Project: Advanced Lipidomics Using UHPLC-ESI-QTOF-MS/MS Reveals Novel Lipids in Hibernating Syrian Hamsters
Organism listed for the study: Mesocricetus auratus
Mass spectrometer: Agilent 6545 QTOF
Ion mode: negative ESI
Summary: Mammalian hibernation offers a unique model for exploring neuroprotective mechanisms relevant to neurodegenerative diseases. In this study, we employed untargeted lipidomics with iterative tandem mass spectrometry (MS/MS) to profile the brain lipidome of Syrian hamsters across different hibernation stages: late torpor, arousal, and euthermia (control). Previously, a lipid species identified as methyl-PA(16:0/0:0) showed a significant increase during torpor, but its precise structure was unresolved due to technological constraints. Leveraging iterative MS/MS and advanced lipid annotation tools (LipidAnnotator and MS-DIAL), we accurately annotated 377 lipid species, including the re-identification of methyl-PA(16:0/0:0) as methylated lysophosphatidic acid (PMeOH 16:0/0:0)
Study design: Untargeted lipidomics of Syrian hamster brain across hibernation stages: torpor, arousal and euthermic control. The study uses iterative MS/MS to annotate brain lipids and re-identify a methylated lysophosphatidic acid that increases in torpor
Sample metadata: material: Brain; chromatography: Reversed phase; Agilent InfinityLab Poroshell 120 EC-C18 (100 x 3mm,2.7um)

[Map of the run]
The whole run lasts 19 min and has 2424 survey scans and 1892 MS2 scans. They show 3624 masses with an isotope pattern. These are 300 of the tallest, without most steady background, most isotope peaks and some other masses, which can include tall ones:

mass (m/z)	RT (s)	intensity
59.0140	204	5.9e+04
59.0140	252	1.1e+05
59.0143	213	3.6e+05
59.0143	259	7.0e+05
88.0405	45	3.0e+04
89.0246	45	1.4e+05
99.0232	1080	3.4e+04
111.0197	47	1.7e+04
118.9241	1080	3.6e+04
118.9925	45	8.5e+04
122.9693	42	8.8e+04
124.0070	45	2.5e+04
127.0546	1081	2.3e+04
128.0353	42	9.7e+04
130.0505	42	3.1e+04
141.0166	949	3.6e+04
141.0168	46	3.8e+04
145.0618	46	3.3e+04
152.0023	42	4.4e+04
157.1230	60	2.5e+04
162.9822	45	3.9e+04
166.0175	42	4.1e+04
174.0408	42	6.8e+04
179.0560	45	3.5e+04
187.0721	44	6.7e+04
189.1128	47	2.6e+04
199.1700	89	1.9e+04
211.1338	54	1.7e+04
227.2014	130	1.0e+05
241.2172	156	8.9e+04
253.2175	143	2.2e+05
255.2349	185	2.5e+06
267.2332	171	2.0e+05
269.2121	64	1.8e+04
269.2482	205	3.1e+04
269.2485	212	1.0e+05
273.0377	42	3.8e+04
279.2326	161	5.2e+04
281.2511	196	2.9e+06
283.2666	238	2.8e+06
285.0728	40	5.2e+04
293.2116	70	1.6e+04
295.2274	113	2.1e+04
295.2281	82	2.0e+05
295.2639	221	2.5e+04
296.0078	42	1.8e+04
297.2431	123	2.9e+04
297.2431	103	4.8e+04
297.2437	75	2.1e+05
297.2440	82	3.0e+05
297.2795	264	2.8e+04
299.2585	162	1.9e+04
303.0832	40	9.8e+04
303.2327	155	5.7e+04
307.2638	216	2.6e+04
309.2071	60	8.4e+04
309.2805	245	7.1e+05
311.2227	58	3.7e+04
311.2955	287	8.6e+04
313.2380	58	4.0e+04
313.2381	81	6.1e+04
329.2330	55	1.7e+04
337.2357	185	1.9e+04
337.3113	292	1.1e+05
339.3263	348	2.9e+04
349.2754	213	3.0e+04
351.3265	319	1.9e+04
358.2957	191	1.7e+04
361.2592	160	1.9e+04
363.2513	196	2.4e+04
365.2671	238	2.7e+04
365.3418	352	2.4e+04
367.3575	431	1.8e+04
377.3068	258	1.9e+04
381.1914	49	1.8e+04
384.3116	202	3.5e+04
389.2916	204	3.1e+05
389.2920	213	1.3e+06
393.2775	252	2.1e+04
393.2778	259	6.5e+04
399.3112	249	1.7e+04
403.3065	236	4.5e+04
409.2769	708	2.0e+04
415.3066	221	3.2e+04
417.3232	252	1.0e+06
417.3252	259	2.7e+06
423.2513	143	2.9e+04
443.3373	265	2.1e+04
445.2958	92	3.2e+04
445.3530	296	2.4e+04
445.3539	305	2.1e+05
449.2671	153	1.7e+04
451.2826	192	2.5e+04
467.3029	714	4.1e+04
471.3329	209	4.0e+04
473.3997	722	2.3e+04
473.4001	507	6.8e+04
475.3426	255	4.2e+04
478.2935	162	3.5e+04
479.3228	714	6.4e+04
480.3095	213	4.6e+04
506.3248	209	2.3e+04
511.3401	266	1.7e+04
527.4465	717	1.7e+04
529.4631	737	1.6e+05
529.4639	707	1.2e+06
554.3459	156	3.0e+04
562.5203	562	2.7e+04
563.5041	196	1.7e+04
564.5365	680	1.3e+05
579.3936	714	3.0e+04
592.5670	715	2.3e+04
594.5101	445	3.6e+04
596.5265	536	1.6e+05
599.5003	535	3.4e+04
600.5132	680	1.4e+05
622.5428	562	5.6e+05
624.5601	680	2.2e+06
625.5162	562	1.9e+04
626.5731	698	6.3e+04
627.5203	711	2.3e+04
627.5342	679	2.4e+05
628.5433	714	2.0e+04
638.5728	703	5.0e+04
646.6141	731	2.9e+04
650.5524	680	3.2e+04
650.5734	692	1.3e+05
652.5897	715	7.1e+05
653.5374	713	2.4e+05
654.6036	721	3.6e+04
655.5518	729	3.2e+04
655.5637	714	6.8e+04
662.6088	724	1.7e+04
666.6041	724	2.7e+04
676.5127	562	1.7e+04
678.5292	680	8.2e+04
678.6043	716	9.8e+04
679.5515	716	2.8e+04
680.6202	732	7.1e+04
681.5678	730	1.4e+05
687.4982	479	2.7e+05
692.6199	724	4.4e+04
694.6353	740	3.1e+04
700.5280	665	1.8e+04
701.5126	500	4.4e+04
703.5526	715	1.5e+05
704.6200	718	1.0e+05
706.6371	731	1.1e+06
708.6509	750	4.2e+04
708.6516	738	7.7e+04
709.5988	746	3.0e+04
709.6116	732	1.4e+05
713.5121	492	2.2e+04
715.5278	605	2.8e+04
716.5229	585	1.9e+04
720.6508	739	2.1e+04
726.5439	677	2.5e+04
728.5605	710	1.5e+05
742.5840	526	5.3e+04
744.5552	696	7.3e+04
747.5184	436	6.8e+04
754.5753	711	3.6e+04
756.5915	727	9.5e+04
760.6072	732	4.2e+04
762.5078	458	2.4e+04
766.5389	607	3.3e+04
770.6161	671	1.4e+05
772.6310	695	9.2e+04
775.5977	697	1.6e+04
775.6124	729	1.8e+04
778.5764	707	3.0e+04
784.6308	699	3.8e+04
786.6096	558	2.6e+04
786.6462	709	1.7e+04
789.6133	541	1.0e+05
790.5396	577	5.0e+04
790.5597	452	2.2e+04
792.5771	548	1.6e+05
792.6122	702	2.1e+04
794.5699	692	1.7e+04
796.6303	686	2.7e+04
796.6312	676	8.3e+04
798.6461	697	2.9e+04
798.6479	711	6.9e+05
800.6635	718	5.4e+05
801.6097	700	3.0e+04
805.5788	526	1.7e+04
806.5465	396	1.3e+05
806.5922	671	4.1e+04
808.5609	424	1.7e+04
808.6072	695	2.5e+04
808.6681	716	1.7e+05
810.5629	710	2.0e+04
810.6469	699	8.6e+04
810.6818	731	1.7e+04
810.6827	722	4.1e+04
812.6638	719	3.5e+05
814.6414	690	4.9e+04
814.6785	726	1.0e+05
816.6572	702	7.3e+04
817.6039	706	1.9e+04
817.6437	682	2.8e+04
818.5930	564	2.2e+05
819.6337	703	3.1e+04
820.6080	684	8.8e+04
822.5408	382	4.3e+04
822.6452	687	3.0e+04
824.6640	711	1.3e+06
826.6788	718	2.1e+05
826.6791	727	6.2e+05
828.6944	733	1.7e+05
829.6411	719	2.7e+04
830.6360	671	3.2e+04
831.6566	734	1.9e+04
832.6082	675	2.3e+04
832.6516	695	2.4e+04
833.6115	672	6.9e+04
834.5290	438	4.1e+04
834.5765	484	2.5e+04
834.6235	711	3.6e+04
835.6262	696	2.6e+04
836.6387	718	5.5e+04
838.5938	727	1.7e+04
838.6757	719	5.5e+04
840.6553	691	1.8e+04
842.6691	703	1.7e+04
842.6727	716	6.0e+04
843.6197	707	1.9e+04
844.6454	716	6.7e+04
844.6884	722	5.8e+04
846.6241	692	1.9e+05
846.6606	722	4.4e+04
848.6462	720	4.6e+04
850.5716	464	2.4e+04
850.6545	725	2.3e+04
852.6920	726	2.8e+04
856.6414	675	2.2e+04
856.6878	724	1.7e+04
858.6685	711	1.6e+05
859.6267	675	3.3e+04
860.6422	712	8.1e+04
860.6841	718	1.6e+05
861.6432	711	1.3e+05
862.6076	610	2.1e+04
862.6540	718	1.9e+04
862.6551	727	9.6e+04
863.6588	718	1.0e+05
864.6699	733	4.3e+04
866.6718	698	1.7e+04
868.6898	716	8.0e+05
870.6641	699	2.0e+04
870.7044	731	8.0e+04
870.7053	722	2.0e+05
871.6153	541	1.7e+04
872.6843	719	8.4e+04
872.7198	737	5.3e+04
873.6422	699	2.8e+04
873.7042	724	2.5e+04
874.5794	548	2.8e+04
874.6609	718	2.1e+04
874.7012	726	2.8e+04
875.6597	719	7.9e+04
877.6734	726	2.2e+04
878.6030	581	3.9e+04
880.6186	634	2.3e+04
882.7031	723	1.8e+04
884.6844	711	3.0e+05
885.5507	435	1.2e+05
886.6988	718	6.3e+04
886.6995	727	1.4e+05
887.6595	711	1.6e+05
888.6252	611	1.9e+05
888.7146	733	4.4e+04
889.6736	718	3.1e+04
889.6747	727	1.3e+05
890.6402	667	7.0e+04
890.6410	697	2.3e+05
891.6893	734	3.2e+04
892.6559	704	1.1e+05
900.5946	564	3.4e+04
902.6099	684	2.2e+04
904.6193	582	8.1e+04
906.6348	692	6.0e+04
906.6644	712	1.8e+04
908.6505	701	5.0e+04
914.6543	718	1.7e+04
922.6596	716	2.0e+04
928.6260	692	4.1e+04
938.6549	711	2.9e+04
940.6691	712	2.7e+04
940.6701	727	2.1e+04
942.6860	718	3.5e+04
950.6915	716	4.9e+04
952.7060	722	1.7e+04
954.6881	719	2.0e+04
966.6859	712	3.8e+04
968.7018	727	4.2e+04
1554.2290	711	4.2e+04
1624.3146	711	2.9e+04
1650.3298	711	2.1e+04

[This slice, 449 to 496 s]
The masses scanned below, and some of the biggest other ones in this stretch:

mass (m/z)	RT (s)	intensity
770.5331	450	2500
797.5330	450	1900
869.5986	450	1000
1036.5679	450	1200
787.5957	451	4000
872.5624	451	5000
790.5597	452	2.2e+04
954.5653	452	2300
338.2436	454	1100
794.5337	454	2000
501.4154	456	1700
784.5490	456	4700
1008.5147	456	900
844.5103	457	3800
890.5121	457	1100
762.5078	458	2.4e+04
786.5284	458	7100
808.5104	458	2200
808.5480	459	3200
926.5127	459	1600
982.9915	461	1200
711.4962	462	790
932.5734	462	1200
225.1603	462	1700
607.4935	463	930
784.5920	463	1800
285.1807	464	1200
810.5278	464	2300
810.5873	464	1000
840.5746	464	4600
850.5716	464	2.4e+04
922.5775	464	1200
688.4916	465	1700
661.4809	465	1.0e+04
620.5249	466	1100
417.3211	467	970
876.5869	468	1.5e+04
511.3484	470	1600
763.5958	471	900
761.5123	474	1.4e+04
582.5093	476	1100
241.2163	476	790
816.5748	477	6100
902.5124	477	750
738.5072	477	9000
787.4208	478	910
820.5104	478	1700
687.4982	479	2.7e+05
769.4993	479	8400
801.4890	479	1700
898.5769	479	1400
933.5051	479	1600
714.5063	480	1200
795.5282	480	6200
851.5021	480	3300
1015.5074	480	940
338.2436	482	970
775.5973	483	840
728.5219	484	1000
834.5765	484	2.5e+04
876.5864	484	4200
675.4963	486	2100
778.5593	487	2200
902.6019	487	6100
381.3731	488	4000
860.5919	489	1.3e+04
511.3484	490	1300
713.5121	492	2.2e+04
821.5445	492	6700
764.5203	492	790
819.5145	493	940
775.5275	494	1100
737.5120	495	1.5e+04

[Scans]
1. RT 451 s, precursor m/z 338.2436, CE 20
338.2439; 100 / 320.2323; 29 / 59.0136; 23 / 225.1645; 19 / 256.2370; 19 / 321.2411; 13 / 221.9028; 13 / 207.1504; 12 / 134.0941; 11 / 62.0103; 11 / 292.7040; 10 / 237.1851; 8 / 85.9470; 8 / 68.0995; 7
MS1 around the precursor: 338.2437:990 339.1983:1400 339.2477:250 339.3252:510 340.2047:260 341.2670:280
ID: Formula candidates: C18H32N3O3-, score 0.88. The first would be C18H33N3O3 as [M-H]-. Assuming C18H32N3O3-: assigned ions: 320.2323 C18H30N3O2-, 256.2370 C14H30N3O-, 237.1851 C15H25O2-, 225.1645 C17H21-, 207.1504 C12H19N2O-, 134.0941 C4H12N3O2-, 59.0136 C2H3O2-. Losses from the precursor: H2O to 320.2323.

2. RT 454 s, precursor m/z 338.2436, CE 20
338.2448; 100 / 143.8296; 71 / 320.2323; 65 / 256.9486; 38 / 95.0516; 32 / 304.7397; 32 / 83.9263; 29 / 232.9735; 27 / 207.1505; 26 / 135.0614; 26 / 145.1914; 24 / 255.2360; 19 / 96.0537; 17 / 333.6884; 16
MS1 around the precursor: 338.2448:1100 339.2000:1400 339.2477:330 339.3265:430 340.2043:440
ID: Losses from the precursor: H2O to 320.2323.

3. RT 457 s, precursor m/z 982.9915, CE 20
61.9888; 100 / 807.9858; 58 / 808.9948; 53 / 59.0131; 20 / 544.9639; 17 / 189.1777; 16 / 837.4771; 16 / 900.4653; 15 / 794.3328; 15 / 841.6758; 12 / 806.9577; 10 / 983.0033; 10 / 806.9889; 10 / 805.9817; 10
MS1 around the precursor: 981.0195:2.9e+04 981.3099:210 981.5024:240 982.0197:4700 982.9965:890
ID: Losses from the precursor: C6H8O6 to 806.9577.

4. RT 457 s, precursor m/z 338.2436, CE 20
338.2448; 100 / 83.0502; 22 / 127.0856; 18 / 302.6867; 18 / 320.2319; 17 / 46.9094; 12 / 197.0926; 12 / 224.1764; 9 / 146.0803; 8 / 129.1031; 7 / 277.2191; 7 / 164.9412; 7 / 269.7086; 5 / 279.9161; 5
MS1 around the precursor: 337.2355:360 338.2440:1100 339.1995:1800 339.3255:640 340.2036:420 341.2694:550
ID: Losses from the precursor: H2O to 320.2319.

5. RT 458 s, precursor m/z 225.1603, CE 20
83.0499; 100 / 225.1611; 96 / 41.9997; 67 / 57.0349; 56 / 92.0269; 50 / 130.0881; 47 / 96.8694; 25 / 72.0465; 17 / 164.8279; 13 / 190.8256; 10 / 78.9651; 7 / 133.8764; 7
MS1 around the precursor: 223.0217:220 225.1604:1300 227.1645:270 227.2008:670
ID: Formula candidates: C12H21N2O2-, score 0.78. The first would be C12H22N2O2 as [M-H]-. Assuming C12H21N2O2-: assigned product ions: 130.0881 C6H12NO2-, 83.0499 C5H7O-, 72.0465 C3H6NO-, 57.0349 C3H5O-, 41.9997 CNO-.

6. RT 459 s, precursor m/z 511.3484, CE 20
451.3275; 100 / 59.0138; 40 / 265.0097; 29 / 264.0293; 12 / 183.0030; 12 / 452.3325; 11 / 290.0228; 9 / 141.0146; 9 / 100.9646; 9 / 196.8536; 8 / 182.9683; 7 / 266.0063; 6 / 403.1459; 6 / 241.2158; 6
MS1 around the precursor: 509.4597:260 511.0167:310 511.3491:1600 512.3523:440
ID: Losses from the precursor: C2H4O2 to 451.3275.

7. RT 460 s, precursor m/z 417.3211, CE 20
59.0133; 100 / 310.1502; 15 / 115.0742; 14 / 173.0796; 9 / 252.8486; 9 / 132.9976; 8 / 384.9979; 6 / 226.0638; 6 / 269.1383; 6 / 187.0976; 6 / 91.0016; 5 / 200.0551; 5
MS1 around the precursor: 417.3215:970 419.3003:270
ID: Formula candidates: C23H45O6-, score 0.53. Assuming C23H45O6-: assigned ions: 187.0976 C9H15O4-, 173.0796 C8H13O4-, 91.0016 C2H3O4-, 59.0133 C2H3O2-.

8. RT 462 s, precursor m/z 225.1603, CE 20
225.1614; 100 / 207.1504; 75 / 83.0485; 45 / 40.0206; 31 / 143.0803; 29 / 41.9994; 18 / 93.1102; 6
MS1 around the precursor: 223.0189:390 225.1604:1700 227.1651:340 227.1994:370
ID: Best formula C12H22N2O2 as [M-H]-; not identified further.
Annotated peaks: 40.0206: C2H2N-; 41.9994: CNO-; 83.0485: C5H7O-; 207.1504: C12H19N2O- loss of H2O; 225.1614: precursor

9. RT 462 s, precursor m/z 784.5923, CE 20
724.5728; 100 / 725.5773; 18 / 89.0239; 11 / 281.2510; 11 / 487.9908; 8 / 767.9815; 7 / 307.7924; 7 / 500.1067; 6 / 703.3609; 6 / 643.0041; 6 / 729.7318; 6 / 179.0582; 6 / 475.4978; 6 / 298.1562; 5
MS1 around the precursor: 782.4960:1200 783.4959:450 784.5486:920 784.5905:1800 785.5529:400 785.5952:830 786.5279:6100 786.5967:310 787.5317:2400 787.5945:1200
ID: Tentatively the lipid HexCer 36:2;O2 (C42H79NO8, [M+CH3COO]-). Estimated probability 0.57.
Annotated peaks: 89.0239: C3H5O3-; 281.2510: C18H33O2-; 724.5728: C42H78NO8- loss of C2H4O2

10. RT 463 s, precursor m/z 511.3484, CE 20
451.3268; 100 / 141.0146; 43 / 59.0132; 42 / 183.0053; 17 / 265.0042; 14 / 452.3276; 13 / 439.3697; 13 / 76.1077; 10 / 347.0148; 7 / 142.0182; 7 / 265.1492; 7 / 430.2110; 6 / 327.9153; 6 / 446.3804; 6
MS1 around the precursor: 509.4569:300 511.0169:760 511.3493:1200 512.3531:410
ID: Losses from the precursor: C2H4O2 to 451.3268.

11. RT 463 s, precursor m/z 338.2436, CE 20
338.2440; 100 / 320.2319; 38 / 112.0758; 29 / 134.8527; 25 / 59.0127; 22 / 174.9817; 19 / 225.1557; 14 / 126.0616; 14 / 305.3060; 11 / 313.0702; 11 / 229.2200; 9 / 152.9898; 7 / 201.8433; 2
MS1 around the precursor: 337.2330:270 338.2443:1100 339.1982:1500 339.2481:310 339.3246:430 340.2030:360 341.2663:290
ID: Losses from the precursor: H2O to 320.2319.

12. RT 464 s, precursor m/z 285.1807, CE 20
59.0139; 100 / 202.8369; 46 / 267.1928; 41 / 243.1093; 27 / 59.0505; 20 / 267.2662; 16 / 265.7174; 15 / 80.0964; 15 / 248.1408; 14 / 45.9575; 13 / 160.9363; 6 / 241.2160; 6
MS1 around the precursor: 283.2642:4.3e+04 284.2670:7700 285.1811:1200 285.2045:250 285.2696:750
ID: Not annotated.

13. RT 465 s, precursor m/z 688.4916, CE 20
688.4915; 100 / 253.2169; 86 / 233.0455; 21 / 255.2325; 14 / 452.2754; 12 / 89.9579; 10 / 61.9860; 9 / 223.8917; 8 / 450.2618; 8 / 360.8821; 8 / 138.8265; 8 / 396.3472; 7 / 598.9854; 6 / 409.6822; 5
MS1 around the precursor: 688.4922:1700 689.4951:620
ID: Composition C37H71NO8P-; not identified further. Estimated probability 0.97. Class: Glycerophospholipids.
Annotated peaks: 253.2169: C16H29O2-; 255.2325: C16H31O2-; 396.3472: C24H46NO3-; 450.2618: C21H41NO7P-; 452.2754: C21H43NO7P-; 688.4915: precursor

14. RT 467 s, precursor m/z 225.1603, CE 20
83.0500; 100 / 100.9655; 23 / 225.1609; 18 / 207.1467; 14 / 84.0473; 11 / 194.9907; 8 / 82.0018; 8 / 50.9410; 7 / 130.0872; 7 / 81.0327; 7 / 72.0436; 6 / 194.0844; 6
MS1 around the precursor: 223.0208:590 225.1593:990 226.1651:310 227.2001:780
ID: Ion formula probably C12H21N2O2-. The call may need more than this one scan. Estimated probability 0.54.
Annotated peaks: 72.0436: C3H6NO-; 81.0327: C5H5O-; 83.0500: C5H7O-; 84.0473: C4H6NO-; 130.0872: C6H12NO2- loss of C6H9N; 225.1609: precursor
Structure candidates for C12H22N2O2 [M-H]-, most likely first: 1,8-diazacyclotetradecane-2,7-dione, O=C1CCCCC(=O)NCCCCCCN1: 0.13; N'-hex-5-enylhexanediamide, C=CCCCCNC(=O)CCCCC(N)=O: 0.03; other: 0.84

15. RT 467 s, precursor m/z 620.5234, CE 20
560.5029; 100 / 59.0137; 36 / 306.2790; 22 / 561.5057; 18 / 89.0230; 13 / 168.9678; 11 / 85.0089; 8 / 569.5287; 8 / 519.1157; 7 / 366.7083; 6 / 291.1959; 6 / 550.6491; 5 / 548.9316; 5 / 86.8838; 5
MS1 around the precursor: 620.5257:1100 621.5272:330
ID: Ion formula probably C38H70NO5-. Estimated probability 0.74.
Annotated peaks: 59.0137: C2H3O2-; 89.0230: C3H5O3-; 291.1959: C18H27O3-; 306.2790: C20H36NO-; 560.5029: C36H66NO3- loss of C2H4O2

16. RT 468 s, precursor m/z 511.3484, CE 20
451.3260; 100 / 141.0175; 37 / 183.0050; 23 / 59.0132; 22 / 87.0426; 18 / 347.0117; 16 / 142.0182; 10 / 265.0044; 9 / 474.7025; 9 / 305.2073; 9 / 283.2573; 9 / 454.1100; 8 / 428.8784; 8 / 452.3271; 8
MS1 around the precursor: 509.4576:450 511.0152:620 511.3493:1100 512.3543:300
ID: Losses from the precursor: C2H4O2 to 451.3260.

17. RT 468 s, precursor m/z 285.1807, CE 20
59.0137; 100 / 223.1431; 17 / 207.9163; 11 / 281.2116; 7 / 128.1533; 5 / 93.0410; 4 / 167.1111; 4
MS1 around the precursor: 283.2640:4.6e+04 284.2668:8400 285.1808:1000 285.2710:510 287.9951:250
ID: Formula candidates: C14H25N2O4-, score 0.17.

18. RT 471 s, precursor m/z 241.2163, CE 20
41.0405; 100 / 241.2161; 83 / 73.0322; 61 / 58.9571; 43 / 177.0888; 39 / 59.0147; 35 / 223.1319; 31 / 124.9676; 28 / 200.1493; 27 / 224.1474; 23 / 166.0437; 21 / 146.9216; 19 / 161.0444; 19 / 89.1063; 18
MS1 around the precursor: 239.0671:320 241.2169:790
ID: Unassigned.

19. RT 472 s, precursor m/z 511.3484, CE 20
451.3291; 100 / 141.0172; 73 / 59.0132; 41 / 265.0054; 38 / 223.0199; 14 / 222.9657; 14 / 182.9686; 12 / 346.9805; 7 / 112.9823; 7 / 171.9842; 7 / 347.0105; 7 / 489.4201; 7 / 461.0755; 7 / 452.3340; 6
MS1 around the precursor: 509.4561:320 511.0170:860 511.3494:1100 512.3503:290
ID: Losses from the precursor: C2H4O2 to 451.3291.

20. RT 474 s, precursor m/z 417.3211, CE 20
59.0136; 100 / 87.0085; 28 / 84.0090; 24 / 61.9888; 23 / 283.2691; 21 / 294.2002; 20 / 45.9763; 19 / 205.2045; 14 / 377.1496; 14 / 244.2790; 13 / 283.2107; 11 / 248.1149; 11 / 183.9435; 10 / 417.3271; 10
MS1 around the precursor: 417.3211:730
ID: Not annotated.

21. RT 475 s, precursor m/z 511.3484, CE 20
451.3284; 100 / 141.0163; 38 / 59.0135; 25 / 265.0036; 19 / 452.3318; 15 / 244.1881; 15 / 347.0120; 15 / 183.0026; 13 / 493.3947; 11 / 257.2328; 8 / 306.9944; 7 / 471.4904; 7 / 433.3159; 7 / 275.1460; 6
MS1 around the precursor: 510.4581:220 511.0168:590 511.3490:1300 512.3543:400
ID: Losses from the precursor: C2H4O2 to 451.3284.

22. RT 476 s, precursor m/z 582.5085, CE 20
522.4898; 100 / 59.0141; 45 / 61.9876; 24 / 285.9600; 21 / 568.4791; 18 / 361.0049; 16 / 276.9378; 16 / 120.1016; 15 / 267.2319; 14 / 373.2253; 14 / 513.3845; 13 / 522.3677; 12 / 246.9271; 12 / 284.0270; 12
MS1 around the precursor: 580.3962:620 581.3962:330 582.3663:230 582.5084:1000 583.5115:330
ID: Ion formula probably C35H68NO5-. Estimated probability 0.57.
Annotated peaks: 59.0141: C2H3O2-; 120.1016: C5H14NO2-; 267.2319: C17H31O2-; 522.4898: C33H64NO3- loss of C2H4O2

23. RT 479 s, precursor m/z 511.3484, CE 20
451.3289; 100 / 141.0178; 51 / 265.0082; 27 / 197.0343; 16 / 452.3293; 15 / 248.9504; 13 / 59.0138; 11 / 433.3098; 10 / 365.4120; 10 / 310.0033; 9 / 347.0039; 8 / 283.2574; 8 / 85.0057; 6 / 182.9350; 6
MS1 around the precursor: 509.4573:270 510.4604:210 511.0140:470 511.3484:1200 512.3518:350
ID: Losses from the precursor: C2H4O2 to 451.3289.

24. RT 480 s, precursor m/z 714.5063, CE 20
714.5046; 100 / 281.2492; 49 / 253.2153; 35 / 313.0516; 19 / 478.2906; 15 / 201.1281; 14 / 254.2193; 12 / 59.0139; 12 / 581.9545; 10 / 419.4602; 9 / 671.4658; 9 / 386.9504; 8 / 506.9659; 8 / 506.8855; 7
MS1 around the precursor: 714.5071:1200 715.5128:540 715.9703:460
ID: Likely the lipid PE 34:2 (C39H74NO8P, [M-H]-). Estimated probability 0.74.
Annotated peaks: 59.0139: C2H3O2-; 201.1281: C14H17O-; 253.2153: C16H29O2-; 281.2492: C18H33O2-; 419.4602: C30H59-; 478.2906: C23H45NO7P-; 671.4658: C37H68O8P- loss of C2H5N; 714.5046: precursor

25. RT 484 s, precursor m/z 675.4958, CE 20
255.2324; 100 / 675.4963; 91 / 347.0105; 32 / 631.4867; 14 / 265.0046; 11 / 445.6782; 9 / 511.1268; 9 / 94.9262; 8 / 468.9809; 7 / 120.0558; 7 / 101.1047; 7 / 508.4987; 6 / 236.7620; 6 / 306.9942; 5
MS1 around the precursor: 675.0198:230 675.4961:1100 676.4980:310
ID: Ion C37H72O8P-, likely [M-H]- of C37H73O8P; structure open. Estimated probability 0.75. Class: Glycerophospholipids.
Annotated peaks: 255.2324: C16H31O2-; 675.4963: precursor

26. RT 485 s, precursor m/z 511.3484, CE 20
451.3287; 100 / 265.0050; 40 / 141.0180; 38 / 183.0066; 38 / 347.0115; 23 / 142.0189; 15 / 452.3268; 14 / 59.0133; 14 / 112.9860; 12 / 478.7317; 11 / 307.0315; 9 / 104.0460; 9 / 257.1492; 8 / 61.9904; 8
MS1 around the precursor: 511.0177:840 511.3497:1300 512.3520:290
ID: Losses from the precursor: C2H4O2 to 451.3287.

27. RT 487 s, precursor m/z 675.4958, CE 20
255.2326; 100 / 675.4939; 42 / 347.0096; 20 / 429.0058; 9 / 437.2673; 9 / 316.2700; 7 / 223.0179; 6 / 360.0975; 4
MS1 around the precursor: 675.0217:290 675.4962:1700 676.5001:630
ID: Tentatively the lipid PA 34:0 (C37H73O8P, [M-H]-). Estimated probability 0.57.
Annotated peaks: 255.2326: C16H31O2-; 437.2673: C21H42O7P-; 675.4939: precursor

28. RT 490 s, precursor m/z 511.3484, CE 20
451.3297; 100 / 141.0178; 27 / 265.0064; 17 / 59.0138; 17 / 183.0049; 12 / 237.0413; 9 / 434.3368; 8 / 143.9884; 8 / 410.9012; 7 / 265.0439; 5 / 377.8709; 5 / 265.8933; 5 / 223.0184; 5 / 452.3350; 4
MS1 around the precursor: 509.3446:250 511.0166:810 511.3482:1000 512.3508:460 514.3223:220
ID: Losses from the precursor: C2H4O2 to 451.3297.

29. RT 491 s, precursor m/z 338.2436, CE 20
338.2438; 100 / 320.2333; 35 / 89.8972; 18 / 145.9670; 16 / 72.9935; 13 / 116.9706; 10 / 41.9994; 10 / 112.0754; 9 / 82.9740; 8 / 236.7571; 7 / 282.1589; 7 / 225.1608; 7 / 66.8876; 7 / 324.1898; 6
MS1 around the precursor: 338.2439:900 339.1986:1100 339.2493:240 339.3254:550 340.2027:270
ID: Losses from the precursor: H2O to 320.2333.

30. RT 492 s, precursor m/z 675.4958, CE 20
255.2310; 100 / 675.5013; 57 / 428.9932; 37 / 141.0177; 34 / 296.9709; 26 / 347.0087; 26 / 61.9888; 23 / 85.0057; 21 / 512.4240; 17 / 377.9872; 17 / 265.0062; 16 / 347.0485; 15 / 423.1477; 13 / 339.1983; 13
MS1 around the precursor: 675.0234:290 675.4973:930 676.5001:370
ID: Composition C37H72O8P-; not identified further. This scan alone may not settle the call.

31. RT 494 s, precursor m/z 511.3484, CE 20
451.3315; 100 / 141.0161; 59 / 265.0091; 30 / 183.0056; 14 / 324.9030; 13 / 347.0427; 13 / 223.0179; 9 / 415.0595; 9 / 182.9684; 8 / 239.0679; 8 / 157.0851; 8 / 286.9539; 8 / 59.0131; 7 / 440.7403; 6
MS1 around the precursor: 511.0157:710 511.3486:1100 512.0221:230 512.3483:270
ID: Formula candidates: C24H52N2O7P-, score 0.10.

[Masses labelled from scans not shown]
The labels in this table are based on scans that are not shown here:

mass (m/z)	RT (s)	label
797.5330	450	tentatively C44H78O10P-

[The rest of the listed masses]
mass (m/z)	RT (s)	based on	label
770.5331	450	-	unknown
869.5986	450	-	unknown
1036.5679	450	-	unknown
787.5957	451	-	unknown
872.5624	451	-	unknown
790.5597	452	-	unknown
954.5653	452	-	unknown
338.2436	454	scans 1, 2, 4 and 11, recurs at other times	unknown (perhaps background, or a peak's tail)
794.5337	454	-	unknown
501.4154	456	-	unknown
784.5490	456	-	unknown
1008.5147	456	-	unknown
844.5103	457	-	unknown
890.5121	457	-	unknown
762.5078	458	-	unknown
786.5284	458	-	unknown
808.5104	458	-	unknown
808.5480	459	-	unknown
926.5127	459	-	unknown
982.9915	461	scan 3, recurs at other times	unknown (perhaps background, or a peak's tail)
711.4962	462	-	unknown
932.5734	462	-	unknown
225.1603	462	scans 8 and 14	probably C12H22N2O2 [M-H]-
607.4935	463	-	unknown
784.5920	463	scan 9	tentatively HexCer 36:2;O2, C42H79NO8 [M+CH3COO]-
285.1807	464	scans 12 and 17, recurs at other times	unknown (perhaps background, or a peak's tail)
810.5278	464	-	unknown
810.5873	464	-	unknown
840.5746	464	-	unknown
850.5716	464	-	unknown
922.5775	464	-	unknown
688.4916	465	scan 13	C37H71NO8P-
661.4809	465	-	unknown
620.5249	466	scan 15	tentatively C38H70NO5-
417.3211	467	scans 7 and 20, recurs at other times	unknown (perhaps background, or a peak's tail)
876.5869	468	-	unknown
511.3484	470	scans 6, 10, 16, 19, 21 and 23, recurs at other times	unknown (perhaps background, or a peak's tail)
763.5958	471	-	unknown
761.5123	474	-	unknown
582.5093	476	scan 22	tentatively C35H68NO5-
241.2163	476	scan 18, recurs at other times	unknown (perhaps background, or a peak's tail)
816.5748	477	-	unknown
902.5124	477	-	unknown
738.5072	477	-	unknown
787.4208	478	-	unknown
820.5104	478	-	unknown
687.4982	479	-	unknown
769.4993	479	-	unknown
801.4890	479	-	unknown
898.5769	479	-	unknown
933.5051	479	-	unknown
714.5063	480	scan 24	likely PE 34:2, C39H74NO8P [M-H]-
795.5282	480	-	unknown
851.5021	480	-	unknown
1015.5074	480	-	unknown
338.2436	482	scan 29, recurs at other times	unknown (perhaps background, or a peak's tail)
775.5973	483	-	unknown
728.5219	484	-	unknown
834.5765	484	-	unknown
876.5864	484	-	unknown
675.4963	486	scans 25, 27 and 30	tentatively PA 34:0, C37H73O8P [M-H]-
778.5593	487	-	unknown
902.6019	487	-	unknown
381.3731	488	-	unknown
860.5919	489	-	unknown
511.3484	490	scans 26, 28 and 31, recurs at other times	unknown (perhaps background, or a peak's tail)
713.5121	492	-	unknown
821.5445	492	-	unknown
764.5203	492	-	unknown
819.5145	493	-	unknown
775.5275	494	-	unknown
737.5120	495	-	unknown